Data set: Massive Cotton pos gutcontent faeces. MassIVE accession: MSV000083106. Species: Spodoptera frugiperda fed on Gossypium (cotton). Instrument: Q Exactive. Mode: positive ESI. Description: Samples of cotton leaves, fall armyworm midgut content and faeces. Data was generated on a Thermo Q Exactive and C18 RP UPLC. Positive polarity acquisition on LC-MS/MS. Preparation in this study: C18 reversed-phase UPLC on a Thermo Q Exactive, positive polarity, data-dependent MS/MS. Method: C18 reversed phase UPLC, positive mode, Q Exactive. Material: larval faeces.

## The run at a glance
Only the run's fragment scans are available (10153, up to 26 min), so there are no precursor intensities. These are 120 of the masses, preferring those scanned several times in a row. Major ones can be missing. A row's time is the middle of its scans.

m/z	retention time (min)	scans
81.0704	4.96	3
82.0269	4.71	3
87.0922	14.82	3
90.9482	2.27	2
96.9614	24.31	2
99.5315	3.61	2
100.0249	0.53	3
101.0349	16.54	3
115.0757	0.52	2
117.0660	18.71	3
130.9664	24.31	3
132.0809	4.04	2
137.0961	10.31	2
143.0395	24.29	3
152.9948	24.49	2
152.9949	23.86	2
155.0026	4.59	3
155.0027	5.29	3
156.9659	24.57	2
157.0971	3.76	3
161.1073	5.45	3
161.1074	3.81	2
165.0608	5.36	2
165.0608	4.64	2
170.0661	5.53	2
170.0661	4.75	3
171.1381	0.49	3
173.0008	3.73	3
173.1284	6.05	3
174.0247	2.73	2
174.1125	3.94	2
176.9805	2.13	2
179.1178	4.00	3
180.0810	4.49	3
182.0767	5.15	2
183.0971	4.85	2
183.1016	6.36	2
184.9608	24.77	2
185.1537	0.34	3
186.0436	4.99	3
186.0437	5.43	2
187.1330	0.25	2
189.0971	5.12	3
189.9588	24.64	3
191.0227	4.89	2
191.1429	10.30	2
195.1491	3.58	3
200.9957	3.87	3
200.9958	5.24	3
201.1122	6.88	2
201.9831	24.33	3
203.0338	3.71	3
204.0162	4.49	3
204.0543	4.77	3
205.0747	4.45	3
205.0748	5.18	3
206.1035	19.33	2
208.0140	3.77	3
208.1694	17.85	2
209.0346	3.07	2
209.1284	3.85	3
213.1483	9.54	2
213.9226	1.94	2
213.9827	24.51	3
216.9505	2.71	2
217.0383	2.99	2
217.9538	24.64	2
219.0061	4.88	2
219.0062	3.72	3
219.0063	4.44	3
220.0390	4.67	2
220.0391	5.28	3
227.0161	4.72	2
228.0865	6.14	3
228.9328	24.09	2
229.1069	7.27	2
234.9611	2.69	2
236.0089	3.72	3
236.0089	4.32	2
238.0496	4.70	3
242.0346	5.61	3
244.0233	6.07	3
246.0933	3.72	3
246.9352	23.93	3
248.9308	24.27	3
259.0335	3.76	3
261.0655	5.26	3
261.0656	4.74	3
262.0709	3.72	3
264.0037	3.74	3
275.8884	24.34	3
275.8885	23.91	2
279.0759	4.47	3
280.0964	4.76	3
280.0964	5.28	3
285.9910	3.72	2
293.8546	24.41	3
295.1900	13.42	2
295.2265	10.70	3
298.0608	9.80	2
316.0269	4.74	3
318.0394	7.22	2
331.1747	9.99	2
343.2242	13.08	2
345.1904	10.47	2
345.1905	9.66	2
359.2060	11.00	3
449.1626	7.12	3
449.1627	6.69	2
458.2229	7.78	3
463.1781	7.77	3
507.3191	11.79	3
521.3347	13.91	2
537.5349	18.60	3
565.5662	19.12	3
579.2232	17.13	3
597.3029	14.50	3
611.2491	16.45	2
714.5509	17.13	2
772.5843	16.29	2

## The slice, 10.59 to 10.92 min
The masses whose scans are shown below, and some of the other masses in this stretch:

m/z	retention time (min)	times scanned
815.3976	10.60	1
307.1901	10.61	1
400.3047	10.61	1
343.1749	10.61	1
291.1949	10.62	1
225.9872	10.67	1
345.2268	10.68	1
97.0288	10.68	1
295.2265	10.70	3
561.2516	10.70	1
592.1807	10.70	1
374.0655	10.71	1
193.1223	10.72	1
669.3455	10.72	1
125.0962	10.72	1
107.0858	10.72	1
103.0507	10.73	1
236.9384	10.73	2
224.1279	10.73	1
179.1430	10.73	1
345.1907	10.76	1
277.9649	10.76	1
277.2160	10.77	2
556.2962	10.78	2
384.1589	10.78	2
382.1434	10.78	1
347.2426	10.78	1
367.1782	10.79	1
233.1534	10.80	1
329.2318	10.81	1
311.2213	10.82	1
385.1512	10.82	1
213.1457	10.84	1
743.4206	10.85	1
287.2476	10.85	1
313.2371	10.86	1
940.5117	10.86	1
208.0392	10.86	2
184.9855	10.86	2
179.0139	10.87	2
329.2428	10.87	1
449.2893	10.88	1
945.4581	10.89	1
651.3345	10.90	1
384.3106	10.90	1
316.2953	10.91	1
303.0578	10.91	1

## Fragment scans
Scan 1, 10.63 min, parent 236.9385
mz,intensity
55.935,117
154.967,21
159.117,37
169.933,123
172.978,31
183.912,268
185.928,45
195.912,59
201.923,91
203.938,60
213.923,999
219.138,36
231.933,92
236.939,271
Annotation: Likely inorganic or metal-containing ion.

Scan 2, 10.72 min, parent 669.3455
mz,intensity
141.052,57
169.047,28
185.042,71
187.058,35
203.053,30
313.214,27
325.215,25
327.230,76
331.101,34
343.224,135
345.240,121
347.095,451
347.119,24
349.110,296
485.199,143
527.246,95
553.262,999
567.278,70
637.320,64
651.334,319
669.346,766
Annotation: Best ion formula, uncertain: C32H54NaO13+.
Annotated peaks: m/z 141.052 C5H10NaO3+; m/z 185.042 C6H10NaO5+; m/z 327.230 C20H32NaO2+; m/z 343.224 C20H32NaO3+; m/z 345.240 C20H34NaO3+; m/z 347.095 C12H20NaO10+; m/z 349.110 C12H22NaO10+; m/z 485.199 C21H34NaO11+; m/z 527.246 C24H40NaO11+; m/z 553.262 C26H42NaO11+; m/z 567.278 C27H44NaO11+; m/z 637.320 C31H50NaO12+ (CH4O lost); m/z 651.334 C32H52NaO12+ (H2O lost); m/z 669.346 C32H54NaO13+ precursor

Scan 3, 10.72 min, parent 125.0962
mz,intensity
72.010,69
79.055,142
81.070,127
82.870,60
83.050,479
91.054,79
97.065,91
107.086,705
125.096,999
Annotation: Ion formula C8H13O+; adduct and structure open. Likely class: Organooxygen compounds.
Annotated peaks: m/z 79.055 C6H7+ (C2H6O lost); m/z 81.070 C6H9+ (C2H4O lost); m/z 83.050 C5H7O+ (C3H6 lost); m/z 91.054 C7H7+; m/z 97.065 C6H9O+ (C2H4 lost); m/z 107.086 C8H11+ (H2O lost); m/z 125.096 C8H13O+ precursor

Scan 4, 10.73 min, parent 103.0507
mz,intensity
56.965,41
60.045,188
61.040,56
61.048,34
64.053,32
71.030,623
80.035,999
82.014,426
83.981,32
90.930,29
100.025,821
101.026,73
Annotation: Neutral losses: HNCO to 60.045. By mass alone: 60.045 C2H6NO+.

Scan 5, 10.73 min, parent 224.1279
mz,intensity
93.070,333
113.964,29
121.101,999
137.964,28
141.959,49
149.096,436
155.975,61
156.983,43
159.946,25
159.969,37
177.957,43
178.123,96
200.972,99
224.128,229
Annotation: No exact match. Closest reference: *N=CC(=O)O with * = one 8:1 acyl chain ([M+H]+ 198.1125), shifted by +26.0157 (+C2H2). (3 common, 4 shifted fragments) Likely C12H17NO3, observed as [M+H]+. Treat the relationship as a lead only.
Annotated peaks: m/z 93.070 C7H9+; m/z 121.101 C9H13+; m/z 149.096 C10H13O+ (C2H5NO2 lost); m/z 178.123 C11H16NO+ (CH2O2 lost); m/z 224.128 C12H18NO3+ precursor

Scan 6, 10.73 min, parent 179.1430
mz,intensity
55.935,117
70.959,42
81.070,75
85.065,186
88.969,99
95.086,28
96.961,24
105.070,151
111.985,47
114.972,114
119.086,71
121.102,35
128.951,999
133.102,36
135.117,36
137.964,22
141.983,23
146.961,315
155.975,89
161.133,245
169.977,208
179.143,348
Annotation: Best ion formula, uncertain: C12H19O+. Some main peaks are unassigned, so the spectrum may be mixed.

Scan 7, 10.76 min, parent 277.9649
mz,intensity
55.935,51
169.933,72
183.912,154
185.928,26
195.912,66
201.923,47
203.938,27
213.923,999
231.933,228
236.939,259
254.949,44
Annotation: Likely inorganic or metal-containing ion.

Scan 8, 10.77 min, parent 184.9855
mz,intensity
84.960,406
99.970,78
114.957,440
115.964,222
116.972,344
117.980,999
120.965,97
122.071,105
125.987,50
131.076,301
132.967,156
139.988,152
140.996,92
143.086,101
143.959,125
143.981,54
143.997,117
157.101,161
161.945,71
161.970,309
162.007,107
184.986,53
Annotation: Likely inorganic or metal-containing ion.

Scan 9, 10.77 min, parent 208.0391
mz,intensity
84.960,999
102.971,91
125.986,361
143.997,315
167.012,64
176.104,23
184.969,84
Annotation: Likely inorganic or metal-containing ion.

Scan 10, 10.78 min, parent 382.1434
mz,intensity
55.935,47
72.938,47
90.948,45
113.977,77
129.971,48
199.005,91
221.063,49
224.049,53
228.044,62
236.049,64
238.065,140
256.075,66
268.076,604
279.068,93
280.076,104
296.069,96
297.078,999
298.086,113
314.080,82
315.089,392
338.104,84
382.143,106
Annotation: Likely iron adduct ion: FeC15H33NO4Cl+.

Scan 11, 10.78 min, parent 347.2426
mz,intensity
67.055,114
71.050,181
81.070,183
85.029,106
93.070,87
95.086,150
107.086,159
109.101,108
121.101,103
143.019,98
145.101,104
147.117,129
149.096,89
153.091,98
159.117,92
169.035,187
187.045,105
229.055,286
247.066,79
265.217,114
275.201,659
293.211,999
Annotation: Ion C18H35O6+, likely [M+H]+ of C18H34O6; structure open.
Possible structures for C18H34O6 [M+H]+ (probability): Phloionic acid, O=C(O)CCCCCCCC(O)C(O)CCCCCCCC(=O)O, p=0.16; CCCCCC(O)C(O)C1OC1C(O)CCCCCCCC(=O)O, p=0.04; not listed, p=0.80
Annotated peaks: m/z 67.055 C5H7+; m/z 71.050 C4H7O+; m/z 81.070 C6H9+; m/z 85.029 C4H5O2+; m/z 93.070 C7H9+; m/z 95.086 C7H11+; m/z 107.086 C8H11+; m/z 109.101 C8H13+; m/z 121.101 C9H13+; m/z 145.101 C11H13+; m/z 147.117 C11H15+; m/z 149.096 C10H13O+; m/z 153.091 C9H13O2+; m/z 159.117 C12H15+; m/z 265.217 C17H29O2+; m/z 275.201 C18H27O2+; m/z 293.211 C18H29O3+ (3 H2O lost)

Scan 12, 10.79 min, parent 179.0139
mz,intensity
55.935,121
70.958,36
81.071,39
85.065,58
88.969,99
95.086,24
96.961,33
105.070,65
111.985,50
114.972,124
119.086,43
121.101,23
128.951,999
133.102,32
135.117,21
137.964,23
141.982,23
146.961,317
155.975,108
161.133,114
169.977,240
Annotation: Likely inorganic or metal-containing ion.

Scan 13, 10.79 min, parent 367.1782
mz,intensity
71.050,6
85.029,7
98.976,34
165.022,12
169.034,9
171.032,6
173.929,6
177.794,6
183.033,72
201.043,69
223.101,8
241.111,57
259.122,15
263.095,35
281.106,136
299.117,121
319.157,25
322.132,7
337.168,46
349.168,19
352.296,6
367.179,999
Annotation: Neutral losses: H2O to 349.168, CH2O to 337.168, C5H8 to 299.117. Candidate ion formulas, none certain: C16H31O7S+, score 0.90; C19H28ClN2O3+, score 0.10. If right, neutral C16H30O7S, [M+H]+. If C16H31O7S+: assigned ions: 349.168 C16H29O6S+, 337.168 C15H29O6S+, 319.157 C15H27O5S+, 299.117 C11H23O7S+, 281.106 C11H21O6S+, 263.095 C11H19O5S+, 241.111 C9H21O5S+, 223.101 C9H19O4S+, 201.043 C5H13O6S+, 183.033 C5H11O5S+, 171.032 C4H11O5S+, 169.034 C4H9O7+, 165.022 C5H9O4S+, 98.976 H3O4S+, 85.029 C4H5O2+, 71.050 C4H7O+.

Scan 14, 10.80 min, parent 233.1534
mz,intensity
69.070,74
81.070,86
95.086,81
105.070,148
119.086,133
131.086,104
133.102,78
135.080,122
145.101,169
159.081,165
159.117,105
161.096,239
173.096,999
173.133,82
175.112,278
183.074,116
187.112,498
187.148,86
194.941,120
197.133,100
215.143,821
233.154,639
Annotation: Ion formula C15H21O2+; adduct and structure open.
Annotated peaks: m/z 69.070 C5H9+; m/z 81.070 C6H9+; m/z 95.086 C7H11+; m/z 105.070 C8H9+; m/z 119.086 C9H11+; m/z 131.086 C10H11+; m/z 133.102 C10H13+; m/z 135.080 C9H11O+ (C6H10O lost); m/z 145.101 C11H13+ (C4H8O2 lost); m/z 159.081 C11H11O+ (C4H10O lost); m/z 159.117 C12H15+ (C3H6O2 lost); m/z 161.096 C11H13O+ (C4H8O lost); m/z 173.096 C12H13O+ (C3H8O lost); m/z 173.133 C13H17+ (C2H4O2 lost); m/z 175.112 C12H15O+ (C3H6O lost); m/z 187.112 C13H15O+ (C2H6O lost); m/z 187.148 C14H19+ (CH2O2 lost); m/z 197.133 C15H17+ (2 H2O lost); m/z 215.143 C15H19O+ (H2O lost); m/z 233.154 C15H21O2+ precursor

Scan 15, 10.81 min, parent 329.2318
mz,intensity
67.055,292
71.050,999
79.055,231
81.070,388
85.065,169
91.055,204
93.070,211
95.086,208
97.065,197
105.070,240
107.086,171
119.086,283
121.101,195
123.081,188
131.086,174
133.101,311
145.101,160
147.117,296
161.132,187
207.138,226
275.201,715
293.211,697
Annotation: Ion formula C18H33O5+; adduct and structure open.
Annotated peaks: m/z 67.055 C5H7+; m/z 71.050 C4H7O+; m/z 79.055 C6H7+; m/z 81.070 C6H9+; m/z 85.065 C5H9O+; m/z 91.055 C7H7+; m/z 93.070 C7H9+; m/z 95.086 C7H11+; m/z 97.065 C6H9O+; m/z 105.070 C8H9+; m/z 107.086 C8H11+; m/z 119.086 C9H11+; m/z 121.101 C9H13+; m/z 123.081 C8H11O+; m/z 131.086 C10H11+; m/z 133.101 C10H13+; m/z 145.101 C11H13+; m/z 147.117 C11H15+; m/z 161.132 C12H17+; m/z 275.201 C18H27O2+ (3 H2O lost); m/z 293.211 C18H29O3+ (2 H2O lost)

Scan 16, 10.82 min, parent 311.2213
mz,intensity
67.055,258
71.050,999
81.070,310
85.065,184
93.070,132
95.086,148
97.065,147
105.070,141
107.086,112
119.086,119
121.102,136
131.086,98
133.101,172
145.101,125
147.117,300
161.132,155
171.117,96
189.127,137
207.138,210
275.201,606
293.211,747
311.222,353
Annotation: Appears at about the same time as scan 11, and together they fit one molecule, C18H34O6, as [M+H]+ there and [M+H-2H2O]+ here. The ion is then C18H31O4+.
Annotated peaks: m/z 67.055 C5H7+; m/z 71.050 C4H7O+; m/z 81.070 C6H9+; m/z 85.065 C5H9O+; m/z 93.070 C7H9+; m/z 95.086 C7H11+; m/z 97.065 C6H9O+; m/z 105.070 C8H9+; m/z 107.086 C8H11+; m/z 119.086 C9H11+; m/z 121.102 C9H13+; m/z 131.086 C10H11+; m/z 133.101 C10H13+; m/z 145.101 C11H13+; m/z 147.117 C11H15+; m/z 161.132 C12H17+; m/z 171.117 C13H15+; m/z 207.138 C13H19O2+; m/z 275.201 C18H27O2+ (2 H2O lost); m/z 293.211 C18H29O3+ (H2O lost); m/z 311.222 C18H31O4+ precursor

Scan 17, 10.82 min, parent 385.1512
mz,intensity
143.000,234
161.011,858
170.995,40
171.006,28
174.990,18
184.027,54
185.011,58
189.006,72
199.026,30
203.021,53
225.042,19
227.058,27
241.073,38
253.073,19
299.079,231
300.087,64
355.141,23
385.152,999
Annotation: Best ion formula, uncertain: C14H26N4NaO5S+.
Annotated peaks: m/z 241.073 C7H14N4NaO2S+; m/z 299.079 C9H16N4NaO4S+ (C5H10O lost); m/z 385.152 C14H26N4NaO5S+ precursor

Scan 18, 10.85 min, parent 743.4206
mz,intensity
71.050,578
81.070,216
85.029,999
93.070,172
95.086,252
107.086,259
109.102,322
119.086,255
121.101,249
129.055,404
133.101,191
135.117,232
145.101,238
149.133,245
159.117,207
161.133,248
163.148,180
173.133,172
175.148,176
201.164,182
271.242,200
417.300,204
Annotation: Ion C38H63O14+, likely [M+H]+ of C38H62O14; structure open. Likely class: Prenol lipids.
Annotated peaks: m/z 71.050 C4H7O+; m/z 81.070 C6H9+; m/z 85.029 C4H5O2+; m/z 93.070 C7H9+; m/z 95.086 C7H11+; m/z 107.086 C8H11+; m/z 109.102 C8H13+; m/z 119.086 C9H11+; m/z 121.101 C9H13+; m/z 129.055 C6H9O3+; m/z 133.101 C10H13+; m/z 135.117 C10H15+; m/z 145.101 C11H13+; m/z 149.133 C11H17+; m/z 159.117 C12H15+; m/z 161.133 C12H17+; m/z 163.148 C12H19+; m/z 173.133 C13H17+; m/z 175.148 C13H19+; m/z 201.164 C15H21+; m/z 271.242 C20H31+; m/z 417.300 C26H41O4+

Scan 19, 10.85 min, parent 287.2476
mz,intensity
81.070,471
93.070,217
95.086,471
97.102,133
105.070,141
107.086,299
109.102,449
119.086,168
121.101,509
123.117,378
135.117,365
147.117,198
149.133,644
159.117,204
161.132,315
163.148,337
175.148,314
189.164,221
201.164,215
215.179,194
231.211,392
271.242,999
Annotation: By mass alone: 163.148 C12H19+, 161.132 C12H17+, 159.117 C12H15+, 149.133 C11H17+, 147.117 C11H15+, 135.117 C10H15+, 123.117 C9H15+, 121.101 C9H13+, 119.086 C9H11+, 109.102 C8H13+, 107.086 C8H11+, 105.070 C8H9+, 97.102 C7H13+, 95.086 C7H11+, 93.070 C7H9+, 81.070 C6H9+.

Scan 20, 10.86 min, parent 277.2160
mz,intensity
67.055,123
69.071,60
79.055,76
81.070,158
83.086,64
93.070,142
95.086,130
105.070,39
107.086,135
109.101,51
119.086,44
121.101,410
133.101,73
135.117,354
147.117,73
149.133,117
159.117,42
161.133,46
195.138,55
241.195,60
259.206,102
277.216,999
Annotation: Ion formula C18H29O2+; adduct and structure open.
Annotated peaks: m/z 67.055 C5H7+; m/z 69.071 C5H9+; m/z 79.055 C6H7+; m/z 81.070 C6H9+; m/z 83.086 C6H11+; m/z 93.070 C7H9+; m/z 95.086 C7H11+; m/z 105.070 C8H9+; m/z 107.086 C8H11+; m/z 109.101 C8H13+; m/z 119.086 C9H11+; m/z 121.101 C9H13+; m/z 133.101 C10H13+; m/z 135.117 C10H15+; m/z 147.117 C11H15+; m/z 149.133 C11H17+; m/z 159.117 C12H15+; m/z 161.133 C12H17+; m/z 195.138 C12H19O2+ (C6H10 lost); m/z 241.195 C18H25+ (2 H2O lost); m/z 259.206 C18H27O+ (H2O lost); m/z 277.216 C18H29O2+ precursor

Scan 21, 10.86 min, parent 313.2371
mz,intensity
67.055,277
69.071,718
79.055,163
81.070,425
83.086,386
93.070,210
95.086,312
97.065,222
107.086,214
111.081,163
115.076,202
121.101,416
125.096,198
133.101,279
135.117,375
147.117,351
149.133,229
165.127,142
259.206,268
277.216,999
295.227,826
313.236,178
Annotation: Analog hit: FA 18:2;O3 | [M+H-H2O]+ | delta +2.0157 | +H2. (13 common, 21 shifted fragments) Ion formula C18H33O4+. Reads as two more hydrogens (a reduced form). The link is tentative.
Annotated peaks: m/z 67.055 C5H7+; m/z 69.071 C5H9+; m/z 79.055 C6H7+; m/z 81.070 C6H9+; m/z 83.086 C6H11+; m/z 93.070 C7H9+; m/z 95.086 C7H11+; m/z 97.065 C6H9O+; m/z 107.086 C8H11+; m/z 111.081 C7H11O+; m/z 121.101 C9H13+; m/z 125.096 C8H13O+; m/z 133.101 C10H13+; m/z 135.117 C10H15+; m/z 147.117 C11H15+; m/z 149.133 C11H17+; m/z 165.127 C11H17O+; m/z 259.206 C18H27O+ (3 H2O lost); m/z 277.216 C18H29O2+ (2 H2O lost); m/z 295.227 C18H31O3+ (H2O lost); m/z 313.236 C18H33O4+ precursor

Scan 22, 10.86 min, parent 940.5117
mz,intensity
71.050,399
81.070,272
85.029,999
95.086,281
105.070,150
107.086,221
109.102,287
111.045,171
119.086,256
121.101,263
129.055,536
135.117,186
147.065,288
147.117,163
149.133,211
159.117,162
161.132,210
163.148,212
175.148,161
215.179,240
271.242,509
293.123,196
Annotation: [M+NH4]+ of C44H74O20: Hexsose-deoxyHexose + Hexsose-deoxyHexose + C20H32, C=CC(C)(CCC=C(C)CCC=C(C)CCC=C(C)COC1OC(COC2OC(C)C(O)C(O)C2O)C(O)C(O)C1O)OC1OC(CO)C(OC2OC(C)C(O)C(O)C2O)C(O)C1O, or an isomer much like it. Likely class: Prenol lipids.
Annotated peaks: m/z 71.050 C4H7O+; m/z 81.070 C6H9+; m/z 85.029 C4H5O2+; m/z 95.086 C7H11+; m/z 105.070 C8H9+; m/z 107.086 C8H11+; m/z 109.102 C8H13+; m/z 111.045 C6H7O2+; m/z 119.086 C9H11+; m/z 121.101 C9H13+; m/z 129.055 C6H9O3+; m/z 135.117 C10H15+; m/z 147.065 C6H11O4+; m/z 147.117 C11H15+; m/z 149.133 C11H17+; m/z 159.117 C12H15+; m/z 161.132 C12H17+; m/z 163.148 C12H19+; m/z 175.148 C13H19+; m/z 215.179 C16H23+; m/z 271.242 C20H31+; m/z 293.123 C12H21O8+

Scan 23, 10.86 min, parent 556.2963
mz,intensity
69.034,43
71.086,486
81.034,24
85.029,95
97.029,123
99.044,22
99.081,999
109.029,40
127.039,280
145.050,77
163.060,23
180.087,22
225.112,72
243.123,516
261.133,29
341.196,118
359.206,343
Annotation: Ion C24H46NO13+, likely [M+NH4]+ of C24H42O13; structure open. Likely class: Saccharolipids.
Possible structures for C24H42O13 [M+NH4]+ (probability): CCC(C)CC(=O)OC1C(CO)OC(OC2(CO)OC(CO)C(O)C2O)C(OC(=O)CC(C)CC)C1O, p=0.08; CCCCCC(=O)OC1C(O)OC(COC2OC(CO)C(OC(=O)CCCCC)C(O)C2O)C(O)C1O, p=0.04; CCCCCC(=O)OCC1OC(OC2OC(COC(=O)CCCCC)C(O)C(O)C2O)C(O)C(O)C1O, p=0.04; CCCCCC(=O)OC1C(O)C(O)OC(COC2OC(CO)C(O)C(OC(=O)CCCCC)C2O)C1O, p=0.03; not listed, p=0.81
Annotated peaks: m/z 69.034 C4H5O+; m/z 71.086 C5H11+; m/z 85.029 C4H5O2+; m/z 97.029 C5H5O2+; m/z 99.081 C6H11O+; m/z 109.029 C6H5O2+; m/z 127.039 C6H7O3+; m/z 145.050 C6H9O4+; m/z 225.112 C12H17O4+; m/z 243.123 C12H19O5+; m/z 359.206 C18H31O7+

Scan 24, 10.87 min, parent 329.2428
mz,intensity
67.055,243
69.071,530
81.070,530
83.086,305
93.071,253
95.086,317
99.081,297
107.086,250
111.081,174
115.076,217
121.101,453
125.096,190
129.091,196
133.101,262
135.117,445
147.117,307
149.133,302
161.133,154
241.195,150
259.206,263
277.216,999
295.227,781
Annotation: By mass alone: 149.133 C11H17+, 135.117 C10H15+, 129.091 C7H13O2+, 125.096 C8H13O+, 121.101 C9H13+, 115.076 C6H11O2+, 111.081 C7H11O+, 107.086 C8H11+, 99.081 C6H11O+, 95.086 C7H11+, 93.071 C7H9+, 83.086 C6H11+, 81.070 C6H9+, 69.071 C5H9+, 67.055 C5H7+.

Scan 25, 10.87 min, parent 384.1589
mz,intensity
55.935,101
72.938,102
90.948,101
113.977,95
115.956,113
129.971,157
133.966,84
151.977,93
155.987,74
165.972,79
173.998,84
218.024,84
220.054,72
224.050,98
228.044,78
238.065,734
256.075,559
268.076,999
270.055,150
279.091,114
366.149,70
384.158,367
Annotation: Candidate ion formulas, none certain: C17H26N3O5S+, score 0.62. If right, neutral C17H25N3O5S, [M+H]+. If C17H26N3O5S+: assigned product ions: 366.149 C17H24N3O4S+, 270.055 C10H12N3O4S+, 268.076 C11H14N3O3S+, 256.075 C10H14N3O3S+, 238.065 C10H12N3O2S+, 228.044 C8H10N3O3S+, 224.050 C9H10N3O2S+, 220.054 C10H10N3OS+, 218.024 C6H8N3O4S+, 173.998 C4H4N3O3S+, 155.987 C4H2N3O2S+.

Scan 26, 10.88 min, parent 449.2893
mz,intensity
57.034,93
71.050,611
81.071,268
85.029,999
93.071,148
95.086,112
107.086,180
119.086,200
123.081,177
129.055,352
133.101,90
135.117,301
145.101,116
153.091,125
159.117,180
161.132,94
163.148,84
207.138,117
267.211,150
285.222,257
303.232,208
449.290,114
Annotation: Ion formula C26H41O6+; adduct and structure open.
Annotated peaks: m/z 57.034 C3H5O+; m/z 71.050 C4H7O+; m/z 81.071 C6H9+; m/z 85.029 C4H5O2+; m/z 93.071 C7H9+; m/z 95.086 C7H11+; m/z 107.086 C8H11+; m/z 119.086 C9H11+; m/z 123.081 C8H11O+; m/z 129.055 C6H9O3+; m/z 133.101 C10H13+; m/z 135.117 C10H15+; m/z 145.101 C11H13+; m/z 153.091 C9H13O2+; m/z 159.117 C12H15+; m/z 161.132 C12H17+; m/z 163.148 C12H19+; m/z 207.138 C13H19O2+; m/z 267.211 C20H27+; m/z 285.222 C20H29O+; m/z 303.232 C20H31O2+; m/z 449.290 C26H41O6+ precursor

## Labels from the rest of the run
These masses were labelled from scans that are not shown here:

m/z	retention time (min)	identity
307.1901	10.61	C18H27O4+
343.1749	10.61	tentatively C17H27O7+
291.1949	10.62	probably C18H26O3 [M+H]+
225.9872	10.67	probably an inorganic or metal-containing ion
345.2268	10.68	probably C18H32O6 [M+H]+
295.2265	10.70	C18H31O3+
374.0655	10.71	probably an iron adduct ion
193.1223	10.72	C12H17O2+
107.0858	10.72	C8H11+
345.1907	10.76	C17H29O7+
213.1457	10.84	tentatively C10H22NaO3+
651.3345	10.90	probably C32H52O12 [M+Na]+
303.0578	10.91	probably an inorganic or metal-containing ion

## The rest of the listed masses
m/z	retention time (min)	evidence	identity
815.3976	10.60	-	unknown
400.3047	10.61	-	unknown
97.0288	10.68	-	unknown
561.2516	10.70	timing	probably [M+Na]+ of the molecule that gives 556.2962 (C24H42O13)
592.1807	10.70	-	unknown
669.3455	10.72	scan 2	tentatively C32H54NaO13+
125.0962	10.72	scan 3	C8H13O+
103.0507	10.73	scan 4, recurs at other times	unknown (perhaps background, or a peak's tail)
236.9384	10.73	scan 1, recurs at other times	probably an inorganic or metal-containing ion (perhaps background, or a peak's tail)
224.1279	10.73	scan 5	probably C12H17NO3 [M+H]+
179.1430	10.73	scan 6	tentatively C12H19O+ (the spectrum may be mixed)
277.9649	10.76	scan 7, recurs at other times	probably an inorganic or metal-containing ion (perhaps background, or a peak's tail)
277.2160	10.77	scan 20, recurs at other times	C18H29O2+ (perhaps background, or a peak's tail)
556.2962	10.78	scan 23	probably C24H42O13 [M+NH4]+
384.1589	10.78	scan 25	unknown
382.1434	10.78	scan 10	probably an iron adduct ion
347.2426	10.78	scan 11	probably C18H34O6 [M+H]+
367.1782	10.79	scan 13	unknown
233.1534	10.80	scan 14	C15H21O2+
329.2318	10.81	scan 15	C18H33O5+
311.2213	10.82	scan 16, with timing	probably [M+H-2H2O]+ of the molecule that gives 347.2426 (C18H34O6)
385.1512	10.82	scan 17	tentatively C14H26N4NaO5S+
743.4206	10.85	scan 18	probably C38H62O14 [M+H]+
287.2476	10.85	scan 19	unknown
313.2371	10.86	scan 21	C18H33O4+
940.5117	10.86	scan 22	Hexsose-deoxyHexose + Hexsose-deoxyHexose + C20H32 or an isomer, C44H74O20 [M+NH4]+
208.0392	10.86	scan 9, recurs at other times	probably an inorganic or metal-containing ion (perhaps background, or a peak's tail)
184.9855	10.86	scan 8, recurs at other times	probably an inorganic or metal-containing ion (perhaps background, or a peak's tail)
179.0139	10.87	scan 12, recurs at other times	probably an inorganic or metal-containing ion (perhaps background, or a peak's tail)
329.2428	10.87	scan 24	unknown
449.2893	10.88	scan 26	C26H41O6+
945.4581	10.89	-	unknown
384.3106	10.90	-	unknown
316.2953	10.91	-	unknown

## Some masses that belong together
- At 10.78 min, 2 masses probably come from one molecule, C24H42O13: 556.2962 [M+NH4]+ and 561.2516 [M+Na]+.
- At 10.78 min, 2 masses probably come from one molecule, C18H34O6: 347.2426 [M+H]+ and 311.2213 [M+H-2H2O]+.